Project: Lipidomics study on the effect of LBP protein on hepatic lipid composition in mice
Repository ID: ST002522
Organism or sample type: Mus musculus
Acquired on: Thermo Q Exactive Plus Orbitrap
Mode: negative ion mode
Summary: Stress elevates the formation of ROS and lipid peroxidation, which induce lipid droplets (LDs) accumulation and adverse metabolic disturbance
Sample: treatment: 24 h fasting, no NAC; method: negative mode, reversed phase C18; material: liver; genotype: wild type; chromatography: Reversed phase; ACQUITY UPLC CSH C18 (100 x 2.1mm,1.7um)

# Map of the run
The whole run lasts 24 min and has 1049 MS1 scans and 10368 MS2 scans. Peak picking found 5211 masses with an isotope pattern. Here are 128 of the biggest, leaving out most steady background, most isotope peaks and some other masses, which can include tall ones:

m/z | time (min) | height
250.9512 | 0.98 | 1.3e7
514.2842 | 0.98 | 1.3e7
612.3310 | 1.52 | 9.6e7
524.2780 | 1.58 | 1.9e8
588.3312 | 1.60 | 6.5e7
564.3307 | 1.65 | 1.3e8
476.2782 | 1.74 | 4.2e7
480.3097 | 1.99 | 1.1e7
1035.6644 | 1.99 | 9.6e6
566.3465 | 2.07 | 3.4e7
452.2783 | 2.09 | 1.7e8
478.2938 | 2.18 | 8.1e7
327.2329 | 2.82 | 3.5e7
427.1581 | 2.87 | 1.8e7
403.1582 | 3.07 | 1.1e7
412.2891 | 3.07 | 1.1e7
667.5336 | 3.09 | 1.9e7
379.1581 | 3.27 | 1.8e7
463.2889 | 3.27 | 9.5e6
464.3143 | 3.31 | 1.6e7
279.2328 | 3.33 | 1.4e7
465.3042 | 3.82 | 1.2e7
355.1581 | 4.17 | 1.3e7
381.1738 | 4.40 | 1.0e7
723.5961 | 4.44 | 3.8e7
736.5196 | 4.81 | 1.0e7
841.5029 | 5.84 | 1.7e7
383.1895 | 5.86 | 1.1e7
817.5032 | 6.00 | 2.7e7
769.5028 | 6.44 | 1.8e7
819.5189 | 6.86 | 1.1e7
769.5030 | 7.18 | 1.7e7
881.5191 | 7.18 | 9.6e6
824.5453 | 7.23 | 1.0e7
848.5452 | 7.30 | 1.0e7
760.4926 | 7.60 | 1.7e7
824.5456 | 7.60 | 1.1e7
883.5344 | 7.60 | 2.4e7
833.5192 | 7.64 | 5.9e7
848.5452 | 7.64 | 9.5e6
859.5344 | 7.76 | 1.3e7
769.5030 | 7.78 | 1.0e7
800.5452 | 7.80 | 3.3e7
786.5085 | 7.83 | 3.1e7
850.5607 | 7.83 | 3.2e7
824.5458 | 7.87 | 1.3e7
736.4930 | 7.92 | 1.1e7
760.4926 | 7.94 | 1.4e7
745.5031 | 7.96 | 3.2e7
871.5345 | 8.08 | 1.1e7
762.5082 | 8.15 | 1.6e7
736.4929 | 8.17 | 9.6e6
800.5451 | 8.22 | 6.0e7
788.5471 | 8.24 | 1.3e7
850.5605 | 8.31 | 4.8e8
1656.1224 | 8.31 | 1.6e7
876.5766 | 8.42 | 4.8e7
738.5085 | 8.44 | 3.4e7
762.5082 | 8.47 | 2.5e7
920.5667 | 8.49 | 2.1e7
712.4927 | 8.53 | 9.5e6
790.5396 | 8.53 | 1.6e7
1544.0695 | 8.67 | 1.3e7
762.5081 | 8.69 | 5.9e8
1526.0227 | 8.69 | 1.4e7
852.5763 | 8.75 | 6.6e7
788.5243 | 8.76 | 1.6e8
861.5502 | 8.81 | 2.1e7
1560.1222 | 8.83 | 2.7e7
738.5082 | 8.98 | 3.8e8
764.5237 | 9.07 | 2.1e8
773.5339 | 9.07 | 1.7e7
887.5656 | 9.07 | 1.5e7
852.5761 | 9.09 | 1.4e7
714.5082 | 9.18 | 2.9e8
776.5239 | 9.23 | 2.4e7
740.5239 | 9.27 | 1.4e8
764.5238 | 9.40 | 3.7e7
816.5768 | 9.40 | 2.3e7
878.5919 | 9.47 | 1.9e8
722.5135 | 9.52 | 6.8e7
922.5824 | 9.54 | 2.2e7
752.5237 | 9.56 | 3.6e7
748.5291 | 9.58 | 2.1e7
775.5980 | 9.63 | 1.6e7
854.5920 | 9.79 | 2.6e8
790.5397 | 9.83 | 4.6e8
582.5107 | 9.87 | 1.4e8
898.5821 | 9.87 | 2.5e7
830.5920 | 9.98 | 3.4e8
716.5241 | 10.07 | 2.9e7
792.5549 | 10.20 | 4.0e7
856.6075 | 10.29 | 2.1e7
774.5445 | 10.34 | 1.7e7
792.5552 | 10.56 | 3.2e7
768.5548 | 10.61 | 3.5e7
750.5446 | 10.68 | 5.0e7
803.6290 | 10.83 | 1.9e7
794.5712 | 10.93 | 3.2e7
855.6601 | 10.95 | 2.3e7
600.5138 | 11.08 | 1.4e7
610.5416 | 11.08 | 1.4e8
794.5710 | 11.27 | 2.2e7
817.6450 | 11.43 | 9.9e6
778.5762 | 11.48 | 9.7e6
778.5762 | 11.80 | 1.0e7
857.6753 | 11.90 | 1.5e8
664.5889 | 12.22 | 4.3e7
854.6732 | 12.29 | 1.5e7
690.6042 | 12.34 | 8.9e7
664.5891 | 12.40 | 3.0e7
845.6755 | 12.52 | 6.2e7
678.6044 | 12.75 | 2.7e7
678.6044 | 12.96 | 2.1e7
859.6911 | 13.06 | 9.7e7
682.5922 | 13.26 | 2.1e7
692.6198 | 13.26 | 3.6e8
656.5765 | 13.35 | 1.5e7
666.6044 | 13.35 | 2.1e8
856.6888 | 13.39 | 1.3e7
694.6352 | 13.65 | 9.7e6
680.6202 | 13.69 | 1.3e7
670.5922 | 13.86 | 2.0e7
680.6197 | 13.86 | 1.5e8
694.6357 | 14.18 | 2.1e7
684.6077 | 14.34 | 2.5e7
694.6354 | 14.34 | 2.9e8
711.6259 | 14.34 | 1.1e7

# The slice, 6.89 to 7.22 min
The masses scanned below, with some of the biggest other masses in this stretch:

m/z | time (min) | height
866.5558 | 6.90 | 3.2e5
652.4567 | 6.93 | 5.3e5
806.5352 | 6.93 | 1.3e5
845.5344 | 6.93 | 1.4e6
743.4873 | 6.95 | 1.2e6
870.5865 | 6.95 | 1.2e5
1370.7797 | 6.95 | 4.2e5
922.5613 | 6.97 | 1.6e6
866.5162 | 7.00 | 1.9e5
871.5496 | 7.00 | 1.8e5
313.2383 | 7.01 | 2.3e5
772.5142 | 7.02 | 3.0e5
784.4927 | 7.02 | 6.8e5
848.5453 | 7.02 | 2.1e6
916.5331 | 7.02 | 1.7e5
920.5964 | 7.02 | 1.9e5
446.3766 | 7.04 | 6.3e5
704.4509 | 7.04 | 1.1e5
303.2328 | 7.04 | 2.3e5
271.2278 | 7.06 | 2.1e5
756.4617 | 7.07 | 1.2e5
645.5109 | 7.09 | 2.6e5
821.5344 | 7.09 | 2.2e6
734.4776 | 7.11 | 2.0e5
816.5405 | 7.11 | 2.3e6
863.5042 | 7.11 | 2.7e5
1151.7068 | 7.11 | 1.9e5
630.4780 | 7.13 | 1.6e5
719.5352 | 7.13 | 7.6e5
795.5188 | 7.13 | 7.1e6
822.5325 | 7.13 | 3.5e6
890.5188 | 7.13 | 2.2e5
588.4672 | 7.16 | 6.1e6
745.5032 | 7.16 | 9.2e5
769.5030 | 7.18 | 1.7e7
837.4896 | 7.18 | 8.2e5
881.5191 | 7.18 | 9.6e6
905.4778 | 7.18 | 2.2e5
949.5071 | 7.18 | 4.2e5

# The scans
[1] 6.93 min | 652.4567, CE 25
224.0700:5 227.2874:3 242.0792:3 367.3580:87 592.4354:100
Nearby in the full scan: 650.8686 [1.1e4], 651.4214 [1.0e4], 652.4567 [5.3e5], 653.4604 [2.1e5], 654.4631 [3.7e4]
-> lysophosphatidylcholine; LPC 24:0; C32H66NO7P; [M+HCOO]-.
Assigned peaks:
m/z 224.0700 C7H15NO5P-
m/z 367.3580 C24H47O2-
m/z 592.4354 C31H63NO7P- (loss of C2H4O2)

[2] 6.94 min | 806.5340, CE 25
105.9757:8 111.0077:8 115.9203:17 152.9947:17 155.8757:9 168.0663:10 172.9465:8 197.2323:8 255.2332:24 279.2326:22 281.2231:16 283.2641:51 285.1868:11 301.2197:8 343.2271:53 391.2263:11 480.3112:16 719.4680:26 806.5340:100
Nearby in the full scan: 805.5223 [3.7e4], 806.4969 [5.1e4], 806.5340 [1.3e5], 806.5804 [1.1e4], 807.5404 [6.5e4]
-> C45H77NO9P-; most likely C45H78NO9P as [M-H]-. No structure assigned. Estimated probability 0.95. Likely class: Glycerophospholipids.
Assigned peaks:
m/z 152.9947 C3H6O5P-
m/z 168.0663 C8H10NO3-
m/z 255.2332 C16H31O2-
m/z 279.2326 C18H31O2-
m/z 283.2641 C18H35O2-
m/z 343.2271 C22H31O3-
m/z 391.2263 C19H36O6P-
m/z 480.3112 C30H42NO4-
m/z 719.4680 C44H66NO5P-•
m/z 806.5340 C45H77NO9P- precursor

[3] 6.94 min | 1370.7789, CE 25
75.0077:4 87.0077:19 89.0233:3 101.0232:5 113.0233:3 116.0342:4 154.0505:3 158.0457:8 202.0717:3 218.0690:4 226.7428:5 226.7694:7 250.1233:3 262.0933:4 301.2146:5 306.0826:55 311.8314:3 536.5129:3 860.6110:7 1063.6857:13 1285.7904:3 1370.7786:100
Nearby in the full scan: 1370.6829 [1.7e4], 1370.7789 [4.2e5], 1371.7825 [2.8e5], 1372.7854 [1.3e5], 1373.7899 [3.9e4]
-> Ion formula C65H116N3O27-; adduct and structure open. Estimated probability 0.92. Likely class: Sphingolipids.
Assigned peaks:
m/z 154.0505 C7H8NO3-
m/z 158.0457 C6H8NO4-
m/z 202.0717 C8H12NO5-
m/z 250.1233 C17H16NO-
m/z 262.0933 C10H16NO7-
m/z 306.0826 C11H16NO9-
m/z 860.6110 C46H86NO13-
m/z 1370.7786 C65H116N3O27- precursor

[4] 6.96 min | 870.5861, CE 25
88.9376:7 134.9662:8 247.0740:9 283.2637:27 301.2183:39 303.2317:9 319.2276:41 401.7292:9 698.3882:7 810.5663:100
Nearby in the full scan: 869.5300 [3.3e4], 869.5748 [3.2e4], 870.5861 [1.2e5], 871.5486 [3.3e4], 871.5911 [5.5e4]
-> [M+HCOO]- of PC 38:4;O, C46H84NO9P. Estimated probability 0.90.
Assigned peaks:
m/z 247.0740 C10H16O5P-
m/z 283.2637 C18H35O2-
m/z 303.2317 C20H31O2-
m/z 319.2276 C20H31O3-
m/z 810.5663 C45H81NO9P- (loss of C2H4O2)

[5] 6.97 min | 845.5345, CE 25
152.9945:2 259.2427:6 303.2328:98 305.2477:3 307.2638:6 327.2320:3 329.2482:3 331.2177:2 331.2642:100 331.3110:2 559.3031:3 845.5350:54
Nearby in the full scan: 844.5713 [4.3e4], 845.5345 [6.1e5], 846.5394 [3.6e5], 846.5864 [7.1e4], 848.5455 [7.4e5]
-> phosphatidylglycerol (or its isomer BMP); PG 20:4_22:4; C48H79O10P; [M-H]-.
Assigned peaks:
m/z 259.2427 C19H31-
m/z 303.2328 C20H31O2-
m/z 307.2638 C20H35O2-
m/z 331.2642 C22H35O2-
m/z 845.5350 C48H78O10P- precursor

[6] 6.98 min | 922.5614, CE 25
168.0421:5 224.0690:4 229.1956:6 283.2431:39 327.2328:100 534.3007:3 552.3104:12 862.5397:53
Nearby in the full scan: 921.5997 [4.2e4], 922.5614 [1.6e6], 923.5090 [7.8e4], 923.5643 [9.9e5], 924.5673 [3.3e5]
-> Level 3: PC 22:6_22:6 | C52H80NO8P | [M+HCOO]-. Double-bond positions are not determined.
Assigned peaks:
m/z 168.0421 C4H11NO4P-
m/z 229.1956 C17H25-
m/z 283.2431 C21H31-
m/z 327.2328 C22H31O2-
m/z 862.5397 C51H77NO8P- (loss of C2H4O2)

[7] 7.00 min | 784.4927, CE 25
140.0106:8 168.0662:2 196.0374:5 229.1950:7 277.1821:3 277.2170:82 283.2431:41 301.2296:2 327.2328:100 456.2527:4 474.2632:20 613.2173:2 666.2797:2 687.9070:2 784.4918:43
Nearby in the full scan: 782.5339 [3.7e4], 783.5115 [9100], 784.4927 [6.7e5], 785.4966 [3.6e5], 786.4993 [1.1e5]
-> The fragments point to phosphatidylethanolamine: PE 18:3_22:6, C45H72NO8P, [M-H]-.
Assigned peaks:
m/z 196.0374 C5H11NO5P-
m/z 229.1950 C17H25-
m/z 277.2170 C18H29O2-
m/z 283.2431 C21H31-
m/z 327.2328 C22H31O2-
m/z 456.2527 C23H39NO6P-
m/z 784.4918 C45H71NO8P- precursor

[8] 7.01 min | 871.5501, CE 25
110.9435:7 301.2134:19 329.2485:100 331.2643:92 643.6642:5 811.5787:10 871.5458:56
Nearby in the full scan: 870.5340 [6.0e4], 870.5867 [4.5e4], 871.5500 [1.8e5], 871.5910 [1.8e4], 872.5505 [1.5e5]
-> Tentative composition C50H80O10P-.
Assigned peaks:
m/z 329.2485 C22H33O2-
m/z 331.2643 C22H35O2-
m/z 871.5458 C50H80O10P- precursor

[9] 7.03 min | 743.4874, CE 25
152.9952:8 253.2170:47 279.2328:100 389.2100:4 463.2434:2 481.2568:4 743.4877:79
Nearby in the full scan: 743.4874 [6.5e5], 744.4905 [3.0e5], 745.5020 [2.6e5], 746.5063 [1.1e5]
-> phosphatidylglycerol (or its isomer BMP); PG 16:1_18:2; C40H73O10P; [M-H]-.
Assigned peaks:
m/z 152.9952 C3H6O5P-
m/z 253.2170 C16H29O2-
m/z 279.2328 C18H31O2-
m/z 743.4877 C40H72O10P- precursor

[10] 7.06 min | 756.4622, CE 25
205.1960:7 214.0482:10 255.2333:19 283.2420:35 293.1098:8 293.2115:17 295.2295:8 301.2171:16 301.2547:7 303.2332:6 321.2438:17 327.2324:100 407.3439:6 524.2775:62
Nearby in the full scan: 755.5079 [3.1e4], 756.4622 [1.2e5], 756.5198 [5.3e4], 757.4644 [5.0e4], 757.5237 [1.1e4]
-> Tentatively the lipid PE 38:9 (C43H68NO8P, [M-H]-). Estimated probability 0.91.
Assigned peaks:
m/z 205.1960 C15H25-
m/z 214.0482 C5H13NO6P-
m/z 255.2333 C16H31O2-
m/z 283.2420 C21H31-
m/z 293.2115 C18H29O3-
m/z 301.2171 C20H29O2-
m/z 303.2332 C20H31O2-
m/z 321.2438 C20H33O3-
m/z 327.2324 C22H31O2-
m/z 524.2775 C27H43NO7P-

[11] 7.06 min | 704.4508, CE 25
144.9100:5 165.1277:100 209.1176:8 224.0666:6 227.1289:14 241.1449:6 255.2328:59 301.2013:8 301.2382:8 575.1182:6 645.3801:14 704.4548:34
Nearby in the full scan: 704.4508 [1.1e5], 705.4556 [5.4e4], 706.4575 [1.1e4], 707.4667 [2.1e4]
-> Probably PC 28:2;O2, C36H68NO10P, as [M-H]-. Estimated probability 0.83.
Assigned peaks:
m/z 165.1277 C11H17O-
m/z 209.1176 C12H17O3-
m/z 227.1289 C12H19O4-
m/z 241.1449 C13H21O4-
m/z 255.2328 C16H31O2-
m/z 301.2013 C16H29O5-
m/z 301.2382 C17H33O4-
m/z 704.4548 C36H67NO10P- precursor

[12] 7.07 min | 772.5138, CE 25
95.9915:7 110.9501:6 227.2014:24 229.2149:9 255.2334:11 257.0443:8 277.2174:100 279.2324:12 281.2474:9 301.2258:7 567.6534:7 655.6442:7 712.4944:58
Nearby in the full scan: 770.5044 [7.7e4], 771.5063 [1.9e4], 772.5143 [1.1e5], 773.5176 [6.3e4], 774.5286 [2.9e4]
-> [M+HCOO]- of PC 14:0_18:3, C40H74NO8P (rule-based lipid annotation). Double-bond positions are not determined.
Assigned peaks:
m/z 227.2014 C14H27O2-
m/z 255.2334 C16H31O2-
m/z 277.2174 C18H29O2-
m/z 279.2324 C18H31O2-
m/z 281.2474 C18H33O2-

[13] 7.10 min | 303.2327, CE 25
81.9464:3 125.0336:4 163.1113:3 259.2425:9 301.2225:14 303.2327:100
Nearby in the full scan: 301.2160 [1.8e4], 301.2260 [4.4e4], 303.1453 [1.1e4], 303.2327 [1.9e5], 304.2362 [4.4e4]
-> Ion formula C20H31O2-; adduct and structure open. This scan alone may not settle the call.

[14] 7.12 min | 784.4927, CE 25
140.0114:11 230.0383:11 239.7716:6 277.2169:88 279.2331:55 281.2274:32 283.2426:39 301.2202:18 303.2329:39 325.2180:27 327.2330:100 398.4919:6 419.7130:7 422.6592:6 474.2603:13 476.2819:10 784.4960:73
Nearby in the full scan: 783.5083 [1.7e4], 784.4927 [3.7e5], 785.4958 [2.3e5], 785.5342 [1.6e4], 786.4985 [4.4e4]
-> The fragments point to phosphatidylethanolamine: PE 18:3_22:6, C45H72NO8P, [M-H]-.
Assigned peaks:
m/z 140.0114 C2H7NO4P-
m/z 277.2169 C18H29O2-
m/z 279.2331 C18H31O2-
m/z 281.2274 C21H29-
m/z 283.2426 C21H31-
m/z 303.2329 C20H31O2-
m/z 327.2330 C22H31O2-
m/z 784.4960 C45H71NO8P- precursor

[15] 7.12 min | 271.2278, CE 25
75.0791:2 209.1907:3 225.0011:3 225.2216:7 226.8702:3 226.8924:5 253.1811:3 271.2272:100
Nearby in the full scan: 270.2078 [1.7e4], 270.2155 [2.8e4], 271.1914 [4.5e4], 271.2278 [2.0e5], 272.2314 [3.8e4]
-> Tentative composition C16H31O3-.

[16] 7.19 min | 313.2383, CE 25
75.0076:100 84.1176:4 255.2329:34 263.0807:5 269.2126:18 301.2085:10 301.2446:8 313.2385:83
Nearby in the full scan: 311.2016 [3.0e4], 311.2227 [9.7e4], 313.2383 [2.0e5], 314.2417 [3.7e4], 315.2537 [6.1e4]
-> C18H33O4-; most likely C18H34O4 as [M-H]-. No structure assigned.

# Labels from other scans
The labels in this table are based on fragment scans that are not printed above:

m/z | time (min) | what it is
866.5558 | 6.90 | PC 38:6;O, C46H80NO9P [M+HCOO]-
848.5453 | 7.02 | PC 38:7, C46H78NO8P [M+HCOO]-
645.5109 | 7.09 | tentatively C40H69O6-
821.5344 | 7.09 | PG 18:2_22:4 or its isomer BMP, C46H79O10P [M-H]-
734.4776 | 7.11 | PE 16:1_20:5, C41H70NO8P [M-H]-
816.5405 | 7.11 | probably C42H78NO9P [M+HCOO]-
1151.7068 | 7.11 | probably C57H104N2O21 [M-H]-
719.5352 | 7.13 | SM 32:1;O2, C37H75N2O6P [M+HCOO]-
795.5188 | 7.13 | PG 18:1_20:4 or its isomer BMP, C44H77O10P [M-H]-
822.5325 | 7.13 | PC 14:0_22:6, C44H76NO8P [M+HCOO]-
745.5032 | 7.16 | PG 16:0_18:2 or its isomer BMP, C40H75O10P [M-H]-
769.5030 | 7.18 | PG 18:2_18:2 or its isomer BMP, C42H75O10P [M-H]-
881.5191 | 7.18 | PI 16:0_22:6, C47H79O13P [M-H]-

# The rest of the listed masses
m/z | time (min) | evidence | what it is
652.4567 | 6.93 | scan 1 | LPC 24:0, C32H66NO7P [M+HCOO]-
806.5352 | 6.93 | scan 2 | probably C45H78NO9P [M-H]-
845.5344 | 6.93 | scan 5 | PG 20:4_22:4 or its isomer BMP, C48H79O10P [M-H]-
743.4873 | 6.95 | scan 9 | PG 16:1_18:2 or its isomer BMP, C40H73O10P [M-H]-
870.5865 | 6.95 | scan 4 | PC 38:4;O, C46H84NO9P [M+HCOO]-
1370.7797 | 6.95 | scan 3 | C65H116N3O27-
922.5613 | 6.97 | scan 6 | PC 22:6_22:6, C52H80NO8P [M+HCOO]-
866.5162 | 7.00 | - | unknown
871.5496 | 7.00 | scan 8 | tentatively C50H80O10P-
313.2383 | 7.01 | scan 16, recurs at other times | probably C18H34O4 [M-H]- (perhaps background, or a peak's tail)
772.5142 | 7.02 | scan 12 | PC 14:0_18:3, C40H74NO8P [M+HCOO]-
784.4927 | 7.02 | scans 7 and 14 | PE 18:3_22:6, C45H72NO8P [M-H]-
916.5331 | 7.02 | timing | probably [M+HCOO+HCOONa]- of the molecule that gives 848.5453 (PC 38:7)
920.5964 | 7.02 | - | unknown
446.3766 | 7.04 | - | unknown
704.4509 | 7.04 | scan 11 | likely PC 28:2;O2, C36H68NO10P [M-H]-
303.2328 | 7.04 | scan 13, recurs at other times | probably C20H31O2- (perhaps background, or a peak's tail)
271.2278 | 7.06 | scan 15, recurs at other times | tentatively C16H31O3- (perhaps background, or a peak's tail)
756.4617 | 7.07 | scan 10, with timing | tentatively PE 38:9, C43H68NO8P [M-H]-, though it may just be [M+Na-2H]- of the molecule that gives 734.4776 (PE 16:1_20:5)
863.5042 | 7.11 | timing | probably [M-H+HCOONa]- of the molecule that gives 795.5188 (PG 18:1_20:4 or its isomer BMP)
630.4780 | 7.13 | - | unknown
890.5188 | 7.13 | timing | probably [M+HCOO+HCOONa]- of the molecule that gives 822.5325 (PC 14:0_22:6)
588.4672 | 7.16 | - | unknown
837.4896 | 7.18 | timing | probably [M-H+HCOONa]- of the molecule that gives 769.5030 (PG 18:2_18:2 or its isomer BMP)
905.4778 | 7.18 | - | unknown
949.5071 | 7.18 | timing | probably [M-H+HCOONa]- of the molecule that gives 881.5191 (PI 16:0_22:6)

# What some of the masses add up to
- At 7.02 min, 2 masses probably come from one molecule, PC 38:7 (C46H78NO8P): 848.5453 [M+HCOO]- and 916.5331 [M+HCOO+HCOONa]-.
- At 7.13 min, 2 masses probably come from one molecule, PG 18:1_20:4 or its isomer BMP (C44H77O10P): 795.5188 [M-H]- and 863.5042 [M-H+HCOONa]-.
- At 7.13 min, 2 masses probably come from one molecule, PC 14:0_22:6 (C44H76NO8P): 822.5325 [M+HCOO]- and 890.5188 [M+HCOO+HCOONa]-.
- At 7.18 min, 2 masses probably come from one molecule, PG 18:2_18:2 or its isomer BMP (C42H75O10P): 769.5030 [M-H]- and 837.4896 [M-H+HCOONa]-.
- At 7.18 min, 2 masses probably come from one molecule, PI 16:0_22:6 (C47H79O13P): 881.5191 [M-H]- and 949.5071 [M-H+HCOONa]-.